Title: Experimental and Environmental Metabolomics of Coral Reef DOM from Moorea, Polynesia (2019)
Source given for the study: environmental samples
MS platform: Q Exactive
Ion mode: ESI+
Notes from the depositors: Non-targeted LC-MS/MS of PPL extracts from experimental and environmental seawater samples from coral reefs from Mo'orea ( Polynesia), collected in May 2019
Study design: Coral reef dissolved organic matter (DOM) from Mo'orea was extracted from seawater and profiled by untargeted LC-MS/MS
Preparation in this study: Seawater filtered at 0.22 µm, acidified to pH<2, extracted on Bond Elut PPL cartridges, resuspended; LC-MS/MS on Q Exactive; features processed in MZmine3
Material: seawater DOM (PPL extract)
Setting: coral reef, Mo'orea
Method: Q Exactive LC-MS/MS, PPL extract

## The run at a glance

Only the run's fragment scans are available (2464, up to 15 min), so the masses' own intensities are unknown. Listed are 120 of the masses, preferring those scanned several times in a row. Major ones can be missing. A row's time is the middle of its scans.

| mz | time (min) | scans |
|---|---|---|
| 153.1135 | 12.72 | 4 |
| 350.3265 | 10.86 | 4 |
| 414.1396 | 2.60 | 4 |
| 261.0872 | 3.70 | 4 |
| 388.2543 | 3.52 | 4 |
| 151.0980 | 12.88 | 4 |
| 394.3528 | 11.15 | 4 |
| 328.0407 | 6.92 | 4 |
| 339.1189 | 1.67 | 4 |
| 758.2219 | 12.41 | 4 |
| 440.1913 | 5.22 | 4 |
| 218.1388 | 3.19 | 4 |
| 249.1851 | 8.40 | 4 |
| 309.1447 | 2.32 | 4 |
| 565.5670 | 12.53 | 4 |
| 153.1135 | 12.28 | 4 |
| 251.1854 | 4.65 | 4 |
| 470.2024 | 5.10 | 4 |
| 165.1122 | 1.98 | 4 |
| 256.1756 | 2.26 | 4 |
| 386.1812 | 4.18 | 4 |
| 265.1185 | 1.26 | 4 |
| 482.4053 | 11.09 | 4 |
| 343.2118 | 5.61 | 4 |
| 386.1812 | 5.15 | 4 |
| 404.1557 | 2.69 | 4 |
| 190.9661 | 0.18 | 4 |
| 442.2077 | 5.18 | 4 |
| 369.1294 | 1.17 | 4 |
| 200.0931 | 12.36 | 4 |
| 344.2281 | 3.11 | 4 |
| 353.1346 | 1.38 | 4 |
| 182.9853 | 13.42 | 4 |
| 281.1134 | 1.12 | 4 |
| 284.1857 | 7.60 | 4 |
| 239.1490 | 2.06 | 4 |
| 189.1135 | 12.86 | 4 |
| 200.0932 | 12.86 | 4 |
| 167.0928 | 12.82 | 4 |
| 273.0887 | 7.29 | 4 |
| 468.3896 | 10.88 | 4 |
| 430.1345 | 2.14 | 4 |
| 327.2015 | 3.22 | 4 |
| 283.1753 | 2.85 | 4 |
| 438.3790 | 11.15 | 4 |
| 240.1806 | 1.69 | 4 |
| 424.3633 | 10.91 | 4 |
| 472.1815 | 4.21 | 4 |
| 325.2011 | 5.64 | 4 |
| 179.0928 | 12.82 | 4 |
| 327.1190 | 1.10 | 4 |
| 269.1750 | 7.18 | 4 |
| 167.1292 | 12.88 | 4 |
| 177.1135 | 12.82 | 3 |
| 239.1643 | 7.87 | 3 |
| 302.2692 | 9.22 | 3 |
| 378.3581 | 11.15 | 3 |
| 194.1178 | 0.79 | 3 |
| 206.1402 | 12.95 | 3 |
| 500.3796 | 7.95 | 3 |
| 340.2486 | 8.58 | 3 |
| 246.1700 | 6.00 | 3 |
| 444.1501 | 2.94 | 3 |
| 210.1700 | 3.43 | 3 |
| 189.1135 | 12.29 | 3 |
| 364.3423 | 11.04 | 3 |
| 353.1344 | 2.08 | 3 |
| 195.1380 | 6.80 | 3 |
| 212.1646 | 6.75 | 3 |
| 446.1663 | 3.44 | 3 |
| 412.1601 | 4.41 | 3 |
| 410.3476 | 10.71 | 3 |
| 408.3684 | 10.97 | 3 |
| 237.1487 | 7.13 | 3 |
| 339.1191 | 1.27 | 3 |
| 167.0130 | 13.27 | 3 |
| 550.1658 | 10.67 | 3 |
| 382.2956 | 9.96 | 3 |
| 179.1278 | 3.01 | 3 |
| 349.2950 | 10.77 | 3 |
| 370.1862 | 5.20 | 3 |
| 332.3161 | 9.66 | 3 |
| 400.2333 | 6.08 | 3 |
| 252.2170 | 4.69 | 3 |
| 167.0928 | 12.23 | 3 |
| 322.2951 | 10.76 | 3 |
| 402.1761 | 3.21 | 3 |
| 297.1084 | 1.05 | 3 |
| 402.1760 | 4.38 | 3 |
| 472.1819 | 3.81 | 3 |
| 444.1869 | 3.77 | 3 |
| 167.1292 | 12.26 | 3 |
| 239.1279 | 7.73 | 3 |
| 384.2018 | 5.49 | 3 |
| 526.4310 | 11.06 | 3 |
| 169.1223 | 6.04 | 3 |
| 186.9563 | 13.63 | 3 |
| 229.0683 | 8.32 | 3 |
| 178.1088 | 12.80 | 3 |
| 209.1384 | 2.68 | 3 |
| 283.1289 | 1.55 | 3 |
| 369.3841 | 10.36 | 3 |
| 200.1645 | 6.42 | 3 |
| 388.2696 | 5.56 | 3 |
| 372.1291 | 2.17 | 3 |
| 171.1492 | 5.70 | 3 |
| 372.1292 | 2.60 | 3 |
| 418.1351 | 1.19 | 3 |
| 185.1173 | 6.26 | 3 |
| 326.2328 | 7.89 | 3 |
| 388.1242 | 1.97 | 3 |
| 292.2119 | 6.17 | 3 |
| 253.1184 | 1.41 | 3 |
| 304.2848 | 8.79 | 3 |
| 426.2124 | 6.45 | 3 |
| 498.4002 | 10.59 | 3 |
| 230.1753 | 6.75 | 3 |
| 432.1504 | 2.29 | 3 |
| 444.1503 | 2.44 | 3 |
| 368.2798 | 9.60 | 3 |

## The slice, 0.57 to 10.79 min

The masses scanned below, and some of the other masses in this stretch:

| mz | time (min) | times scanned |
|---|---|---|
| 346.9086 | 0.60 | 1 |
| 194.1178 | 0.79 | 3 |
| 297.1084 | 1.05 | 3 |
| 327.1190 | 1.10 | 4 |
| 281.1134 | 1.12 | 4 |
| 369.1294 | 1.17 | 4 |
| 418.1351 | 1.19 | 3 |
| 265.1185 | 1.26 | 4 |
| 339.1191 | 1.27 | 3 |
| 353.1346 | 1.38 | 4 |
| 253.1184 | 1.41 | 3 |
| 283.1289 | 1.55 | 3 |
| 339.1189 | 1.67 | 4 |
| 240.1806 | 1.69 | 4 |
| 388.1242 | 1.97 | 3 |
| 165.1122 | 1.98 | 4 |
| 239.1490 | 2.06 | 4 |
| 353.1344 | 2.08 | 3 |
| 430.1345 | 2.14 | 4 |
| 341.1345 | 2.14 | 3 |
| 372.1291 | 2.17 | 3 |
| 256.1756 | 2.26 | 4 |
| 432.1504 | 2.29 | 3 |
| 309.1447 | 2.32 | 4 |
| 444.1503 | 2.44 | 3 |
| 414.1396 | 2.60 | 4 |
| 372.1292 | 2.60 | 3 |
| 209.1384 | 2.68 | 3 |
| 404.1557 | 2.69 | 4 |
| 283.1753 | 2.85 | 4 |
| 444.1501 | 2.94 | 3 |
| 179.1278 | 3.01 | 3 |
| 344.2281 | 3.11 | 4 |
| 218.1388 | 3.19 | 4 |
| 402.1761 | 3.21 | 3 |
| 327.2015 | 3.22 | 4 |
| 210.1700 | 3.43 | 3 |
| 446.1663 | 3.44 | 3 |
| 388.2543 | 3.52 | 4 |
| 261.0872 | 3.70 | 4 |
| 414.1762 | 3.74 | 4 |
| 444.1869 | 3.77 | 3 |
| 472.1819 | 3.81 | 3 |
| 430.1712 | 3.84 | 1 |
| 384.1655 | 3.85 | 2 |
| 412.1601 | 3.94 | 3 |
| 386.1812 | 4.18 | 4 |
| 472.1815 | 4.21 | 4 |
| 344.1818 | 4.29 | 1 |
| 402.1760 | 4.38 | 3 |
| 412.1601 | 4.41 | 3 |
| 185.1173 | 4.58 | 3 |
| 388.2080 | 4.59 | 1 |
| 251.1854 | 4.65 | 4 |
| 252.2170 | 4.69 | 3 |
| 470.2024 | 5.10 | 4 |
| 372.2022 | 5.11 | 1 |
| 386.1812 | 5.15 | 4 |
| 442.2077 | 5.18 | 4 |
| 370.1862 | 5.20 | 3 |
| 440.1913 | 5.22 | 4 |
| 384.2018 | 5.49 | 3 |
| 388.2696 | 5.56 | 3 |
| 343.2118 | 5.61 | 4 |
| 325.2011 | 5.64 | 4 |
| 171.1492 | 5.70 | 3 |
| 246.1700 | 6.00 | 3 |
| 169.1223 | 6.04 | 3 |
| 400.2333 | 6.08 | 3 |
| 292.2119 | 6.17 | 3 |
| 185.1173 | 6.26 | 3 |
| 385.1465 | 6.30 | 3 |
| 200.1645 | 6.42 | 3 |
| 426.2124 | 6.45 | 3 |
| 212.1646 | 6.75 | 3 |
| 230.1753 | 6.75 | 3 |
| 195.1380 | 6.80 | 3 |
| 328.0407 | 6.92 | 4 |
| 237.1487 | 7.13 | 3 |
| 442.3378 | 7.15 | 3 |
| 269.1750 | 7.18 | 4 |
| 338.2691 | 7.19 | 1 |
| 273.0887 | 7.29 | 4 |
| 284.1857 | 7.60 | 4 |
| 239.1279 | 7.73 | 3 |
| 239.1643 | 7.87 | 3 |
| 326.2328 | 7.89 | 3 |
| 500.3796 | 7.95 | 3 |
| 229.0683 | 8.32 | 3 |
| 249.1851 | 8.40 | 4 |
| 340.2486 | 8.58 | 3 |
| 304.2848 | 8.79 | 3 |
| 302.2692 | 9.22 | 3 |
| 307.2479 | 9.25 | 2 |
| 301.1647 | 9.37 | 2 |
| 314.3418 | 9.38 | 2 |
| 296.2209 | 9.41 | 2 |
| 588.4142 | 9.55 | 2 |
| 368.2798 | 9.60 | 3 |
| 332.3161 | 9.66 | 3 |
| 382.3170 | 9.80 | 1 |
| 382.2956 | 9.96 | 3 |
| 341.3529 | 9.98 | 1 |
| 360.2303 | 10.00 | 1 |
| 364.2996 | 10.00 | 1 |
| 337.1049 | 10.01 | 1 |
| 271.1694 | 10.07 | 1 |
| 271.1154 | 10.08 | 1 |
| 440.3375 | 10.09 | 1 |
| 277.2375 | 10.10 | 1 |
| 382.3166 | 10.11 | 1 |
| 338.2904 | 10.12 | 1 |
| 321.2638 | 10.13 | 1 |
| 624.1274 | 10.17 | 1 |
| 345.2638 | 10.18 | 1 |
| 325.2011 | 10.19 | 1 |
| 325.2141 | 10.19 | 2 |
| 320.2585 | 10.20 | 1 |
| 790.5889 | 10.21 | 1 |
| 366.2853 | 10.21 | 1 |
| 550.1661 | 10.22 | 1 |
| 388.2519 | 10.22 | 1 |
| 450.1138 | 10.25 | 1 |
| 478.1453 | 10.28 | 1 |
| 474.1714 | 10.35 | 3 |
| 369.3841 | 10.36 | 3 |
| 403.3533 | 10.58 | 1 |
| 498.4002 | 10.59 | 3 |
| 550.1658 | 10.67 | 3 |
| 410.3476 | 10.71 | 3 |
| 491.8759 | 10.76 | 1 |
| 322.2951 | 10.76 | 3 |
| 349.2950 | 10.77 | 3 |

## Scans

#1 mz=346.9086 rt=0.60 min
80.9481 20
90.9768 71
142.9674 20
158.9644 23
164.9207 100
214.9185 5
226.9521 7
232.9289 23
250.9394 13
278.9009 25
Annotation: Likely inorganic or metal-containing ion. (p = 0.80)

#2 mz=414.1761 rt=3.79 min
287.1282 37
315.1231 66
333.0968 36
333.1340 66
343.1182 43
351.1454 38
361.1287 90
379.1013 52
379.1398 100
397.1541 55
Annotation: C19H28NO9+; most likely C19H24O9 as [M+NH4]+. No structure assigned. (p = 0.98).
Peak formulas, by exact mass: 379.1398 C19H23O8+ loss of H2O + NH3; 361.1287 C19H21O7+ loss of 2 H2O + NH3; 343.1182 C19H19O6+; 333.1340 C18H21O6+; 333.0968 C17H17O7+; 315.1231 C18H19O5+; 287.1282 C17H19O4+

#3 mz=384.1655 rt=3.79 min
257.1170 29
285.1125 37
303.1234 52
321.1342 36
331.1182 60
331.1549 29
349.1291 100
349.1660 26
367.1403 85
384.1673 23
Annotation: C18H26NO8+; most likely C18H22O8 as [M+NH4]+. No structure assigned. (p = 0.99).
Peak formulas, by exact mass: 384.1673 precursor; 349.1291 C18H21O7+ loss of H2O + NH3; 331.1182 C18H19O6+ loss of 2 H2O + NH3; 321.1342 C17H21O6+ loss of CH5NO2; 303.1234 C17H19O5+; 285.1125 C17H17O4+; 257.1170 C16H17O3+

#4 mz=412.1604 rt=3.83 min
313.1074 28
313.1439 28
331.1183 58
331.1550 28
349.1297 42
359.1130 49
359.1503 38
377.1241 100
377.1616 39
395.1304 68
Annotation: C19H26NO9+; most likely C19H22O9 as [M+NH4]+. No structure assigned. (p = 0.91).
Peak formulas, by exact mass: 377.1241 C19H21O8+ loss of H2O + NH3; 359.1130 C19H19O7+ loss of 2 H2O + NH3; 331.1183 C18H19O6+; 313.1074 C18H17O5+

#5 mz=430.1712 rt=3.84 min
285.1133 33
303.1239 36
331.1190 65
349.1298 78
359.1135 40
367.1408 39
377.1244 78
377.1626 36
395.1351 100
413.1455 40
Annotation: C19H28NO10+; most likely C19H24O10 as [M+NH4]+. No structure assigned. (p = 0.97).
Peak formulas, by exact mass: 413.1455 C19H25O10+ loss of NH3; 395.1351 C19H23O9+ loss of H2O + NH3; 377.1244 C19H21O8+ loss of 2 H2O + NH3; 359.1135 C19H19O7+; 303.1239 C17H19O5+; 285.1133 C17H17O4+

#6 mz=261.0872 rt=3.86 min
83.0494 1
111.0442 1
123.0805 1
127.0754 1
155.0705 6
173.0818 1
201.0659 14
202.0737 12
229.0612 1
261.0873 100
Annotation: Formula C13H12N2O4 ([M+H]+), rings plus double bonds: 9. No structure assigned.
Peak formulas, by exact mass: 261.0873 precursor; 229.0612 C12H9N2O3+ loss of CH4O; 202.0737 C11H10N2O2+•; 201.0659 C11H9N2O2+ loss of C2H4O2; 111.0442 C6H7O2+; 83.0494 C5H7O+

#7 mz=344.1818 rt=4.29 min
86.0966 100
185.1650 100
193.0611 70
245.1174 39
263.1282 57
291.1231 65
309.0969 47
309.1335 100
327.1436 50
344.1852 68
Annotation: Low-mass fragments fit 86.0966 C5H12N+. Commonly read as 86.0966 (leucine or isoleucine immonium), though other structures fit. No confident formula. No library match.

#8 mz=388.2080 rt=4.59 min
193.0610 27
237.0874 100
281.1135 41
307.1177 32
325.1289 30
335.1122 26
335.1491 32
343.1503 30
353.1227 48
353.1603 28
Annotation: Mass differences fit C2H7N to 343.1503. No confident formula. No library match.

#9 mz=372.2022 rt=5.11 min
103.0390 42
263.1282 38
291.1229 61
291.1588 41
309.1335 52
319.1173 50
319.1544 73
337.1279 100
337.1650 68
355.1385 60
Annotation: C18H30NO7+; most likely C18H26O7 as [M+NH4]+. No structure assigned. (p = 0.91).
Peak formulas, by exact mass: 337.1650 C18H25O6+ loss of H2O + NH3; 319.1544 C18H23O5+ loss of 2 H2O + NH3; 309.1335 C16H21O6+; 291.1588 C17H23O4+; 291.1229 C16H19O5+; 263.1282 C15H19O4+; 103.0390 C4H7O3+

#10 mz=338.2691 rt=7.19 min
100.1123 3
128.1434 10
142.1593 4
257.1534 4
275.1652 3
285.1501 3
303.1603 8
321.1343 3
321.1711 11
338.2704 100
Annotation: Low-mass fragments fit 142.1593 C9H20N+, 128.1434 C8H18N+, 100.1123 C6H14N+. No confident formula. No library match.

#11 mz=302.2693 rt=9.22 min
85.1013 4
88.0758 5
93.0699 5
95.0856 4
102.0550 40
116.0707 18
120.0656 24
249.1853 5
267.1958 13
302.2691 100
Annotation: Tentatively CCCCCCCCCCCCCNC(C(=O)O)C(C)O or a related isomer (C17H35NO3, [M+H]+). (p = 0.70).
Peak formulas, by exact mass: 302.2691 precursor; 120.0656 C4H10NO3+; 116.0707 C5H10NO2+; 102.0550 C4H8NO2+; 95.0856 C7H11+; 93.0699 C7H9+; 88.0758 C4H10NO+; 85.1013 C6H13+
Chance of each structure for C17H35NO3 [M+H]+: CCCCCCCCCCCCCNC(C(=O)O)C(C)O 35%; not listed 65%

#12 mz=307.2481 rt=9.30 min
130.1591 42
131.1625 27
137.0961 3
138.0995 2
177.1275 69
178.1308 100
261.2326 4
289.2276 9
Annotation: Ion formula probably C16H35O5+. This scan alone may not settle the call. Some main peaks are unassigned, so the spectrum may be mixed.

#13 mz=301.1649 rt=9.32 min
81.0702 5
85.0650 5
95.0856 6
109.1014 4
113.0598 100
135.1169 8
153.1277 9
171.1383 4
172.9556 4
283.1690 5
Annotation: Ion formula probably C15H25O6+. (p = 0.72).
Peak formulas, by exact mass: 171.1383 C10H19O2+; 153.1277 C10H17O+; 135.1169 C10H15+; 113.0598 C6H9O2+; 95.0856 C7H11+; 85.0650 C5H9O+; 81.0702 C6H9+

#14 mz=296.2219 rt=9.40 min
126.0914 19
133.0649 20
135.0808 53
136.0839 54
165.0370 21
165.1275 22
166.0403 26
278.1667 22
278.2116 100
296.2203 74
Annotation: Mass differences fit H2O to 278.2116. Low-mass fragments fit 165.1275 C11H17O+, 135.0808 C9H11O+, 126.0914 C7H12NO+. No confident formula. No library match.

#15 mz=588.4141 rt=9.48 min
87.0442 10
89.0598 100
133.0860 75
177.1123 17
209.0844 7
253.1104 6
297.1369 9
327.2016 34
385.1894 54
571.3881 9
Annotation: Ion formula probably C28H62NO9S+. (p = 0.64).
Peak formulas, by exact mass: 571.3881 C28H59O9S+ loss of NH3; 327.2016 C14H31O8+; 297.1369 C12H25O6S+; 253.1104 C10H21O5S+; 209.0844 C8H17O4S+; 177.1123 C8H17O4+; 133.0860 C6H13O3+; 89.0598 C4H9O2+; 87.0442 C4H7O2+

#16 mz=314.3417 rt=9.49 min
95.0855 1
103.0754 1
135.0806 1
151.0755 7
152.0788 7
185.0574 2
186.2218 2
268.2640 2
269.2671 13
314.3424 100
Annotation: Ion formula probably C20H44NO+. This scan alone may not settle the call.

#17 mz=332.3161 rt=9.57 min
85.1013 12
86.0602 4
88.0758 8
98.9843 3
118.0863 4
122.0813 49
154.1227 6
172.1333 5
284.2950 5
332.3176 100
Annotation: Ion formula probably C19H42NO3+. (p = 0.67).
Peak formulas, by exact mass: 332.3176 precursor; 284.2950 C18H38NO+ loss of CH4O2; 172.1333 C9H18NO2+; 154.1227 C9H16NO+; 122.0813 C4H12NO3+; 118.0863 C5H12NO2+; 88.0758 C4H10NO+; 86.0602 C4H8NO+; 85.1013 C6H13+

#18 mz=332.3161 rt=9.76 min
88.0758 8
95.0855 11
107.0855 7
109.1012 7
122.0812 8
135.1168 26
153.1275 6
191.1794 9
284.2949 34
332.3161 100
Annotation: Ion formula probably C19H42NO3+. This scan alone may not settle the call. (p = 0.69).
Peak formulas, by exact mass: 332.3161 precursor; 284.2949 C18H38NO+ loss of CH4O2; 153.1275 C10H17O+; 135.1168 C10H15+; 122.0812 C4H12NO3+; 109.1012 C8H13+; 107.0855 C8H11+; 95.0855 C7H11+; 88.0758 C4H10NO+

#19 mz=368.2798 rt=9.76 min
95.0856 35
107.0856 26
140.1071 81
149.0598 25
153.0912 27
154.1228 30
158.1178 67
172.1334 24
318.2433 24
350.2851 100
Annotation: Composition C21H38NO4+; not identified further. (p = 0.91).
Peak formulas, by exact mass: 318.2433 C20H32NO2+; 172.1334 C9H18NO2+; 158.1178 C8H16NO2+; 154.1228 C9H16NO+; 153.0912 C9H13O2+; 149.0598 C9H9O2+; 140.1071 C8H14NO+; 107.0856 C8H11+; 95.0856 C7H11+

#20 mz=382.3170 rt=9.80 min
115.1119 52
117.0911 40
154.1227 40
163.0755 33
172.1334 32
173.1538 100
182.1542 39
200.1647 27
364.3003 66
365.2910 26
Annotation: Mass differences fit NH3 to 365.2910. Low-mass fragments fit 173.1538 C10H21O2+, 172.1334 C9H18NO2+, 154.1227 C9H16NO+, 117.0911 C6H13O2+, 115.1119 C7H15O+. No confident formula. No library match.

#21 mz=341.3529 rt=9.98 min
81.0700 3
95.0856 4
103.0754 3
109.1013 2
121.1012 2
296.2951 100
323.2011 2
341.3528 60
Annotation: Tentatively N-[3-(dimethylamino)propyl]hexadecanamide, CCCCCCCCCCCCCCCC(=O)NCCCN(C)C or a related isomer (C21H44N2O, [M+H]+). (p = 0.57).
Peak formulas, by exact mass: 341.3528 precursor; 296.2951 C19H38NO+ loss of C2H7N

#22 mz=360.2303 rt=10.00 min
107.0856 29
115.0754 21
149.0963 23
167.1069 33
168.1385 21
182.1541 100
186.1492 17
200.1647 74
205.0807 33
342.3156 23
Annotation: Low-mass fragments fit 168.1385 C10H18NO+, 167.1069 C10H15O2+, 149.0963 C10H13O+, 115.0754 C6H11O2+, 107.0856 C8H11+. No confident formula. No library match.

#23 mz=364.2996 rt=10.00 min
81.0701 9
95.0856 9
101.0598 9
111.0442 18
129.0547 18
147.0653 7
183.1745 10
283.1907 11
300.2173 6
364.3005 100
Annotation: Low-mass fragments fit 147.0653 C6H11O4+, 129.0547 C6H9O3+, 111.0442 C6H7O2+, 101.0598 C5H9O2+, 95.0856 C7H11+, 81.0701 C6H9+. No confident formula. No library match.

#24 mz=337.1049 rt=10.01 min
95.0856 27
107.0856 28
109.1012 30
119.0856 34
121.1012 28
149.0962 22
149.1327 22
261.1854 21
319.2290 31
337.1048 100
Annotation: Ion formula probably C18H18NaO5+. (p = 0.61).
Peak formulas, by exact mass: 337.1048 precursor; 149.0962 C10H13O+; 121.1012 C9H13+; 119.0856 C9H11+; 109.1012 C8H13+; 107.0856 C8H11+; 95.0856 C7H11+

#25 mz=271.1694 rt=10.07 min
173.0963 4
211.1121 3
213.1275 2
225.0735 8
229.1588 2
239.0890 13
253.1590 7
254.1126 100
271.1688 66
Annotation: Composition C18H23O2+; not identified further.

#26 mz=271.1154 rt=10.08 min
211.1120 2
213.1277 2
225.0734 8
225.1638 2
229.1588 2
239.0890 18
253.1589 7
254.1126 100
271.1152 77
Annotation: Mass differences fit CH4O to 239.0890. Tentative formulas, best first: C17H19OS+ 0.80; C11H20NaO6+ 0.15. Assuming C17H19OS+: fragments: 239.0890 C16H15S+, 225.0734 C15H13S+. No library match.

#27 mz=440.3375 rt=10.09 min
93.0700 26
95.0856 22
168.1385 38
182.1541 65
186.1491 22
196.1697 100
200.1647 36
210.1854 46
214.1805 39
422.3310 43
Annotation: Ion formula probably C25H46NO5+. (p = 0.89).
Peak formulas, by exact mass: 214.1805 C12H24NO2+; 210.1854 C13H24NO+; 200.1647 C11H22NO2+; 196.1697 C12H22NO+; 186.1491 C10H20NO2+; 182.1541 C11H20NO+; 168.1385 C10H18NO+; 95.0856 C7H11+; 93.0700 C7H9+

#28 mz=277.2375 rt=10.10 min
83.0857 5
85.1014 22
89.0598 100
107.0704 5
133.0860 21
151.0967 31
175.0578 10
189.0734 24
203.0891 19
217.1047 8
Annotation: Likely 2-[2-(2-nonoxyethoxy)ethoxy]ethanol, CCCCCCCCCOCCOCCOCCO (C15H32O4, [M+H]+). (p = 0.70).
Peak formulas, by exact mass: 151.0967 C6H15O4+; 107.0704 C4H11O3+; 85.1014 C6H13+; 83.0857 C6H11+
Chance of each structure for C15H32O4 [M+H]+: 2-[2-(2-nonoxyethoxy)ethoxy]ethanol, CCCCCCCCCOCCOCCOCCO 70%; 2-[2-[2-(2-methyloctoxy)ethoxy]ethoxy]ethanol, CCCCCCC(C)COCCOCCOCCO 3%; not listed 27%

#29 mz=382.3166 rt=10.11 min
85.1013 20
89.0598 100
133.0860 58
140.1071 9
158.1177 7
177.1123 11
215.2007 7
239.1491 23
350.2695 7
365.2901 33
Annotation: Tentatively 3,6,9,12,15-Pentaoxatetracosan-1-ol, CCCCCCCCCOCCOCCOCCOCCOCCO or a related isomer (C19H40O6, [M+NH4]+). (p = 0.51).
Peak formulas, by exact mass: 365.2901 C19H41O6+ loss of NH3; 239.1491 C10H23O6+; 177.1123 C8H17O4+; 158.1177 C8H16NO2+; 133.0860 C6H13O3+; 89.0598 C4H9O2+; 85.1013 C6H13+
Chance of each structure for C19H40O6 [M+NH4]+: 3,6,9,12,15-Pentaoxatetracosan-1-ol, CCCCCCCCCOCCOCCOCCOCCOCCO 18%; not listed 82%

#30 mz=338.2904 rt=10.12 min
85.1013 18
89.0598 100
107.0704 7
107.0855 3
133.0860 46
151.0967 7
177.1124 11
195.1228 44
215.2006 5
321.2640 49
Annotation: Mass differences fit NH3 to 321.2640. Low-mass fragments fit 151.0967 C6H15O4+, 133.0860 C6H13O3+, 107.0704 C4H11O3+, 89.0598 C4H9O2+, 85.1013 C6H13+. Commonly read as 133.0860 (polyethylene glycol unit), 89.0598 (polyethylene glycol unit), though other structures fit. No confident formula. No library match.

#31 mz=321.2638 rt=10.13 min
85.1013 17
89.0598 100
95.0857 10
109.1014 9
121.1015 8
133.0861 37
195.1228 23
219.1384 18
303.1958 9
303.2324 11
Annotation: Tentatively 2-[2-[2-(2-nonoxyethoxy)ethoxy]ethoxy]ethanol, CCCCCCCCCOCCOCCOCCOCCO or a related isomer (C17H36O5, [M+H]+). (p = 0.50). Class: Organooxygen compounds.
Peak formulas, by exact mass: 195.1228 C8H19O5+; 121.1015 C9H13+; 109.1014 C8H13+; 95.0857 C7H11+; 85.1013 C6H13+
Chance of each structure for C17H36O5 [M+H]+: 2-[2-[2-(2-nonoxyethoxy)ethoxy]ethoxy]ethanol, CCCCCCCCCOCCOCCOCCOCCO 19%; not listed 81%

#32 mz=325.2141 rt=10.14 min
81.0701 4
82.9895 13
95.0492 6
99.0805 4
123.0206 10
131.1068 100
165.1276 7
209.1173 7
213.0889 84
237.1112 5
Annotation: Ion formula probably C15H34O5P+. (p = 0.78).
Peak formulas, by exact mass: 213.0889 C7H18O5P+; 165.1276 C11H17O+; 131.1068 C7H15O2+; 123.0206 C3H8O3P+; 99.0805 C6H11O+; 95.0492 C6H7O+; 82.9895 H4O3P+; 81.0701 C6H9+

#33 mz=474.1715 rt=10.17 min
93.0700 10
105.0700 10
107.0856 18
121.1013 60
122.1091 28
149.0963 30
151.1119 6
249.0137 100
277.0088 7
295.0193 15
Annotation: Low-mass fragments fit 151.1119 C10H15O+, 149.0963 C10H13O+, 121.1013 C9H13+, 107.0856 C8H11+, 105.0700 C8H9+, 93.0700 C7H9+. No confident formula. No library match.

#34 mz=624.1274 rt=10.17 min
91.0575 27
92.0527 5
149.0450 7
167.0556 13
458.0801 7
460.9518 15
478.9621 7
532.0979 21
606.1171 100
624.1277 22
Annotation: Mass differences fit H2O to 606.1171. Low-mass fragments fit 149.0450 C5H9O5+. No confident formula. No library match.

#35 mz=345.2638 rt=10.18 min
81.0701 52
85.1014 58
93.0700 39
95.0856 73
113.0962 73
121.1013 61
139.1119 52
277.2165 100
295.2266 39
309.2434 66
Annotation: Tentatively the lipid FA 18:1;O3 methyl ester (C19H36O5, [M+H]+). (p = 0.54).
Peak formulas, by exact mass: 309.2434 C19H33O3+ loss of 2 H2O; 295.2266 C18H31O3+; 277.2165 C18H29O2+; 139.1119 C9H15O+; 121.1013 C9H13+; 113.0962 C7H13O+; 95.0856 C7H11+; 93.0700 C7H9+; 85.1014 C6H13+; 81.0701 C6H9+

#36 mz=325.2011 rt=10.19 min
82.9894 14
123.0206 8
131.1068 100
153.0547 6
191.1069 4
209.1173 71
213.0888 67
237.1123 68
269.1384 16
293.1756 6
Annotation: C18H29O5+; most likely C18H28O5 as [M+H]+. No structure assigned. (p = 0.90).
Peak formulas, by exact mass: 293.1756 C17H25O4+ loss of CH4O; 269.1384 C14H21O5+ loss of C4H8; 237.1123 C13H17O4+ loss of C5H12O; 209.1173 C12H17O3+; 153.0547 C8H9O3+; 131.1068 C7H15O2+

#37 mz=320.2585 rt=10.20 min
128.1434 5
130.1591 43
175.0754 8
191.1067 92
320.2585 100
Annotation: Ion formula probably C20H34NO2+. This scan alone may not settle the call. (p = 0.70).
Peak formulas, by exact mass: 320.2585 precursor; 191.1067 C12H15O2+; 175.0754 C11H11O2+; 130.1591 C8H20N+; 128.1434 C8H18N+

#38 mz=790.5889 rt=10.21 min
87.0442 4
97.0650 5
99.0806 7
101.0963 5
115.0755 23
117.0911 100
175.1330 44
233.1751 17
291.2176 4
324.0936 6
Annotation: Likely CC(O)COC(C)COC(C)COC(C)COC(C)COC(C)COC(C)COC(C)COC(C)COC(C)COC(C)COC(C)COC(C)CO (C39H80O14, [M+NH4]+). (p = 0.76).
Peak formulas, by exact mass: 233.1751 C12H25O4+; 175.1330 C9H19O3+; 117.0911 C6H13O2+; 115.0755 C6H11O2+; 101.0963 C6H13O+; 99.0806 C6H11O+; 97.0650 C6H9O+
Chance of each structure for C39H80O14 [M+NH4]+: CC(O)COC(C)COC(C)COC(C)COC(C)COC(C)COC(C)COC(C)COC(C)COC(C)COC(C)COC(C)COC(C)CO 76%; not listed 24%

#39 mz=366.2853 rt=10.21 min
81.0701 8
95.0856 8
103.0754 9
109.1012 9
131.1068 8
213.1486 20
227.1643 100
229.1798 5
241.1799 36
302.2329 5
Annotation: Ion formula probably C18H40NO6+. Another ion of the same compound would help confirm this.

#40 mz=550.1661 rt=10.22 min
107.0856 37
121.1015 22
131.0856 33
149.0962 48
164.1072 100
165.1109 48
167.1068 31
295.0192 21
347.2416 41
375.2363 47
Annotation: Low-mass fragments fit 167.1068 C10H15O2+, 164.1072 C10H14NO+, 149.0962 C10H13O+, 131.0856 C10H11+, 121.1015 C9H13+, 107.0856 C8H11+. No confident formula. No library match.

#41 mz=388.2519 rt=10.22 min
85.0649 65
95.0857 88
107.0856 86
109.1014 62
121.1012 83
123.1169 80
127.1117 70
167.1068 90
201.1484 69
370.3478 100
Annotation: Low-mass fragments fit 167.1068 C10H15O2+, 127.1117 C8H15O+, 123.1169 C9H15+, 121.1012 C9H13+, 109.1014 C8H13+, 107.0856 C8H11+, 95.0857 C7H11+, 85.0649 C5H9O+. No confident formula. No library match.

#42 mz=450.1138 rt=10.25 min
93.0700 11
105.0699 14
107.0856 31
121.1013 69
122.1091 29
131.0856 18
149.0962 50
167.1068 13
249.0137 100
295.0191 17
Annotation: Low-mass fragments fit 167.1068 C10H15O2+, 149.0962 C10H13O+, 131.0856 C10H11+, 121.1013 C9H13+, 107.0856 C8H11+, 105.0699 C8H9+, 93.0700 C7H9+. Tentative formulas, best first: C15H26NNaO11P+ 0.20. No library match.

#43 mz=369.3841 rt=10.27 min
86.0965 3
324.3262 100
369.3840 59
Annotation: [M+H]+ of C23H48N2O; probably Stearamidopropyl dimethylamine, CCCCCCCCCCCCCCCCCC(=O)NCCCN(C)C or a near isomer. (p = 0.81).
Peak formulas, by exact mass: 369.3840 precursor; 324.3262 C21H42NO+ loss of C2H7N

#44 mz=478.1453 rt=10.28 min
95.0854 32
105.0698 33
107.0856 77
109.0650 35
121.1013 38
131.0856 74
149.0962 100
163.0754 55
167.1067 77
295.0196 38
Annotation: Low-mass fragments fit 167.1067 C10H15O2+, 149.0962 C10H13O+, 131.0856 C10H11+, 121.1013 C9H13+, 109.0650 C7H9O+, 107.0856 C8H11+, 105.0698 C8H9+, 95.0854 C7H11+. Tentative formulas, best first: C21H24N3O10+ 0.12. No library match.

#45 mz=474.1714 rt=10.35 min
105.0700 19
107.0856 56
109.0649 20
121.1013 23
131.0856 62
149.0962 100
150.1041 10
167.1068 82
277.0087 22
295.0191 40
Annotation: Low-mass fragments fit 167.1068 C10H15O2+, 149.0962 C10H13O+, 131.0856 C10H11+, 121.1013 C9H13+, 109.0649 C7H9O+, 107.0856 C8H11+, 105.0700 C8H9+. No confident formula. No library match.

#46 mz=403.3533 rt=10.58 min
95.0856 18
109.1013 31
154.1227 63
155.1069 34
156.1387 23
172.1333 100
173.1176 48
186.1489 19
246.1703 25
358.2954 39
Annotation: Ion formula probably C22H47N2O4+. (p = 0.56).
Peak formulas, by exact mass: 358.2954 C20H40NO4+ loss of C2H7N; 246.1703 C12H24NO4+; 186.1489 C10H20NO2+; 173.1176 C9H17O3+; 172.1333 C9H18NO2+; 156.1387 C9H18NO+; 155.1069 C9H15O2+; 154.1227 C9H16NO+; 109.1013 C8H13+; 95.0856 C7H11+

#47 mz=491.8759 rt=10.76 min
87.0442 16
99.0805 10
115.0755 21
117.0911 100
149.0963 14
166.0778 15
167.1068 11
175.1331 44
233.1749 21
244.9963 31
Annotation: Low-mass fragments fit 167.1068 C10H15O2+, 149.0963 C10H13O+, 117.0911 C6H13O2+, 115.0755 C6H11O2+, 99.0805 C6H11O+, 87.0442 C4H7O2+. No confident formula. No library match.

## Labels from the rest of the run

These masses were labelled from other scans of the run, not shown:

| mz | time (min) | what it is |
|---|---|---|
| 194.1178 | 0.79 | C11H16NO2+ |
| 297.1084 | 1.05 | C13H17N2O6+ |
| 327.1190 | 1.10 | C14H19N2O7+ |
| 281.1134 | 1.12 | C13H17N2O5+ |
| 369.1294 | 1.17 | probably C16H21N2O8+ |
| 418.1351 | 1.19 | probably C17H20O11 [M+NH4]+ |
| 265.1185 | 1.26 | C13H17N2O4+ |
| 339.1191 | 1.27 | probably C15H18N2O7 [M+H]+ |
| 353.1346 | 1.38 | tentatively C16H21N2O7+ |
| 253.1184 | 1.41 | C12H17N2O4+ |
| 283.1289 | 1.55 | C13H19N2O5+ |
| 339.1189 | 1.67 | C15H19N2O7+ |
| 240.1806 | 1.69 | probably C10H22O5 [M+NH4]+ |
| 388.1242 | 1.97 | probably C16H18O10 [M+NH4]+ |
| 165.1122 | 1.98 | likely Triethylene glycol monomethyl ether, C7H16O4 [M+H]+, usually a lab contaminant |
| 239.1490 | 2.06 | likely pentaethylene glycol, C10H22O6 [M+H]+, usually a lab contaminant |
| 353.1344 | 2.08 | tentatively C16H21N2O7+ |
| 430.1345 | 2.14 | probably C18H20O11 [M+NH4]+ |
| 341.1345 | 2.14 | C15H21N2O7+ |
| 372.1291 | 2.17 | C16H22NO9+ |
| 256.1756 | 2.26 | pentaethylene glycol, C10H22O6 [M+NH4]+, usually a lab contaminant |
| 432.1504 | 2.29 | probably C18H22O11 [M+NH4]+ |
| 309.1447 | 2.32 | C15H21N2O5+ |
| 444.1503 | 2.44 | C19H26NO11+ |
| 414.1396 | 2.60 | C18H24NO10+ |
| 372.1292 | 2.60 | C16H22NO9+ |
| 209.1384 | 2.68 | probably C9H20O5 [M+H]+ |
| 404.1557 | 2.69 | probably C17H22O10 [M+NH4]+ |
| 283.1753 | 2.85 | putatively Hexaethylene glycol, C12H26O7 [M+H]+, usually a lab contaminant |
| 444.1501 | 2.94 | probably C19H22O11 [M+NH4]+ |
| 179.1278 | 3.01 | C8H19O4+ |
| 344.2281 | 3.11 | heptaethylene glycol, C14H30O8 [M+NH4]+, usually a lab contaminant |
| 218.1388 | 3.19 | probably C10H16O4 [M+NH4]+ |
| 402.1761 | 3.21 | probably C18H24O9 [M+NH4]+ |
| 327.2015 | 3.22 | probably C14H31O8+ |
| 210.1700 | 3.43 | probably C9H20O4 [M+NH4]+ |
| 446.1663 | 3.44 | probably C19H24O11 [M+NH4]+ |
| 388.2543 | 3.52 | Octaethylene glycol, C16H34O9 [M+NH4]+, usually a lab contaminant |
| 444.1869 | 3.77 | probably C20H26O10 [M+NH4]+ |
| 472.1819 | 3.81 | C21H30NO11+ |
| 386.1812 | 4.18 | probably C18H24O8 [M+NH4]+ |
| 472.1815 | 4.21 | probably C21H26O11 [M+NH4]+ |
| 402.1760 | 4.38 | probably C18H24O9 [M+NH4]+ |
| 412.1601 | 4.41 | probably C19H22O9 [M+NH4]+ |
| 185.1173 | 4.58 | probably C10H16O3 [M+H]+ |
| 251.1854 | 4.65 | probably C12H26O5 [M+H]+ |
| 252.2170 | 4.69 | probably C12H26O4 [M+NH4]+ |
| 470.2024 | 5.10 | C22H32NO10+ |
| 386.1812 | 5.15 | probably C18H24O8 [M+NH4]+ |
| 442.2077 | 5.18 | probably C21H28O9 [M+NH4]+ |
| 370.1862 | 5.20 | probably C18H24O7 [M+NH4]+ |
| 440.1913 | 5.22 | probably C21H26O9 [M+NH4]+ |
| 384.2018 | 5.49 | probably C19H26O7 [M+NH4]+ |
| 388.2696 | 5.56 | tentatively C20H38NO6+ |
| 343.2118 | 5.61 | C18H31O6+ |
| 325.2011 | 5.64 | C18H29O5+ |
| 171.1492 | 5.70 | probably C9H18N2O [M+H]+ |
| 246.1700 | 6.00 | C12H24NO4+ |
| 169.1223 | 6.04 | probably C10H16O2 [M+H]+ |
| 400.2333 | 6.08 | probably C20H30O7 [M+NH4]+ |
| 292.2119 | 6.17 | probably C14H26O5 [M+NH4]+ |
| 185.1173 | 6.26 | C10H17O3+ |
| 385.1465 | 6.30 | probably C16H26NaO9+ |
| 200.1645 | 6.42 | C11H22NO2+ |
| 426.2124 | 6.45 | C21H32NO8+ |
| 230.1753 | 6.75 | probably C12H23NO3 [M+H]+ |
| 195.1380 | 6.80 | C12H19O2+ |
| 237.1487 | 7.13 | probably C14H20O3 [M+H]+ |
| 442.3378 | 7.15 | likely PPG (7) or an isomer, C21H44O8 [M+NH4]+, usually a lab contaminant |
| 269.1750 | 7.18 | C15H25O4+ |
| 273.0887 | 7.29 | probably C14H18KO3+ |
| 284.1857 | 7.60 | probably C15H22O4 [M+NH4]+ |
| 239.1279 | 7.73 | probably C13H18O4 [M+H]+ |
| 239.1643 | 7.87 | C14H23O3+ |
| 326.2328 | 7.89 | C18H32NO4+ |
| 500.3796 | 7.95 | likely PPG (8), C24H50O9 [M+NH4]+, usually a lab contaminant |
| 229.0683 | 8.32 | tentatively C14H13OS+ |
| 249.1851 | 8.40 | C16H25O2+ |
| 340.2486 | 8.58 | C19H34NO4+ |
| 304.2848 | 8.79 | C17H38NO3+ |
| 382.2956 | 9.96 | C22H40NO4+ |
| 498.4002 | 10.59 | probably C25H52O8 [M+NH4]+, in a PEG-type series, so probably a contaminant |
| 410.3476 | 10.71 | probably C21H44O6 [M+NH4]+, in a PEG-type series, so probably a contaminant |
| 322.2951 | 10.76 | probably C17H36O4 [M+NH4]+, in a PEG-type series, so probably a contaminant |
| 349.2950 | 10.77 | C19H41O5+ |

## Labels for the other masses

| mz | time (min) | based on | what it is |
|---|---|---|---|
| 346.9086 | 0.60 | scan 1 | probably an inorganic or metal-containing ion |
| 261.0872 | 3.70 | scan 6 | probably C13H12N2O4 [M+H]+ |
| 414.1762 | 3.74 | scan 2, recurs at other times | probably C19H24O9 [M+NH4]+ (perhaps background, or a peak's tail) |
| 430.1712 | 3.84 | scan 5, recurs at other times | probably C19H24O10 [M+NH4]+ (perhaps background, or a peak's tail) |
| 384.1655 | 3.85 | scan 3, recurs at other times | probably C18H22O8 [M+NH4]+ (perhaps background, or a peak's tail) |
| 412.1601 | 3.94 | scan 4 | probably C19H22O9 [M+NH4]+ |
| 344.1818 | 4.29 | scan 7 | unknown |
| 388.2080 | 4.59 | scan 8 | unknown |
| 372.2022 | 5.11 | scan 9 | probably C18H26O7 [M+NH4]+ |
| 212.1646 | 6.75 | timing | probably [M+H-H2O]+ of the molecule that gives 230.1753 (C12H23NO3) |
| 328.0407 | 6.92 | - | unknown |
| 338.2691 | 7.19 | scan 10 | unknown |
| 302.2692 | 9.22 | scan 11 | tentatively CCCCCCCCCCCCCNC(C(=O)O)C(C)O or an isomer, C17H35NO3 [M+H]+ |
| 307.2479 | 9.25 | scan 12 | tentatively C16H35O5+ (the spectrum may be mixed) |
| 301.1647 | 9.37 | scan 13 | tentatively C15H25O6+ |
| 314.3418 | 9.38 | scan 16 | tentatively C20H44NO+ |
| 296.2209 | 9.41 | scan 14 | unknown |
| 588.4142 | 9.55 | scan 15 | tentatively C28H62NO9S+ |
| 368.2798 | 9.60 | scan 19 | C21H38NO4+ |
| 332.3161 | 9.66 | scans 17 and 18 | tentatively C19H42NO3+ |
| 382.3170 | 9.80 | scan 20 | unknown |
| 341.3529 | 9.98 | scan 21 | tentatively N-[3-(dimethylamino)propyl]hexadecanamide or an isomer, C21H44N2O [M+H]+, usually a lab contaminant |
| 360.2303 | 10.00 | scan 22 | unknown |
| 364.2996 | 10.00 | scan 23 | unknown |
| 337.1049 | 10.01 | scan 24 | tentatively C18H18NaO5+ |
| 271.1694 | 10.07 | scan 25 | probably C18H23O2+ |
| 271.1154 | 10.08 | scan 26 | unknown |
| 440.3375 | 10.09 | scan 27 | tentatively C25H46NO5+ |
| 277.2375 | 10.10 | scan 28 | likely 2-[2-(2-nonoxyethoxy)ethoxy]ethanol, C15H32O4 [M+H]+, usually a lab contaminant |
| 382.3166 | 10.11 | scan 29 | tentatively 3,6,9,12,15-Pentaoxatetracosan-1-ol or an isomer, C19H40O6 [M+NH4]+, usually a lab contaminant |
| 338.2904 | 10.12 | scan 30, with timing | probably [M+NH4]+ of the molecule that gives 321.2638 (C17H36O5), usually a lab contaminant |
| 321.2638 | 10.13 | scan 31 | tentatively 2-[2-[2-(2-nonoxyethoxy)ethoxy]ethoxy]ethanol or an isomer, C17H36O5 [M+H]+, usually a lab contaminant |
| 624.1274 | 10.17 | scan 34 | unknown |
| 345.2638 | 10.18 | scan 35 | tentatively FA 18:1;O3 methyl ester, C19H36O5 [M+H]+ |
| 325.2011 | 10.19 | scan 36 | probably C18H28O5 [M+H]+ |
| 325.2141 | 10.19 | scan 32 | tentatively C15H34O5P+ |
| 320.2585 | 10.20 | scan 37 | tentatively C20H34NO2+ |
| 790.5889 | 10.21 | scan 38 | likely CC(O)COC(C)COC(C)COC(C)COC(C)COC(C)COC(C)COC(C)COC(C)COC(C)COC(C)COC(C)COC(C)CO, C39H80O14 [M+NH4]+, usually a lab contaminant |
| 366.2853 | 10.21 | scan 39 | tentatively C18H40NO6+ |
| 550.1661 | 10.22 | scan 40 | unknown |
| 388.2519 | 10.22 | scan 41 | unknown |
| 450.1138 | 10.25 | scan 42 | unknown |
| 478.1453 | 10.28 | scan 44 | unknown |
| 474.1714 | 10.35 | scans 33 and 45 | unknown |
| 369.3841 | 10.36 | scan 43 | likely Stearamidopropyl dimethylamine or an isomer, C23H48N2O [M+H]+, usually a lab contaminant |
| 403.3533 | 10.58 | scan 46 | tentatively C22H47N2O4+ |
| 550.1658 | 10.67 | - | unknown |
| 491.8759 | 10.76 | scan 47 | unknown |

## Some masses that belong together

- At 6.75 min, 2 masses probably come from one molecule, C12H23NO3: 230.1753 [M+H]+ and 212.1646 [M+H-H2O]+.
- At 10.13 min, 2 masses probably come from one molecule, tentatively 2-[2-[2-(2-nonoxyethoxy)ethoxy]ethoxy]ethanol or an isomer (C17H36O5), usually a lab contaminant: 321.2638 [M+H]+ and 338.2904 [M+NH4]+.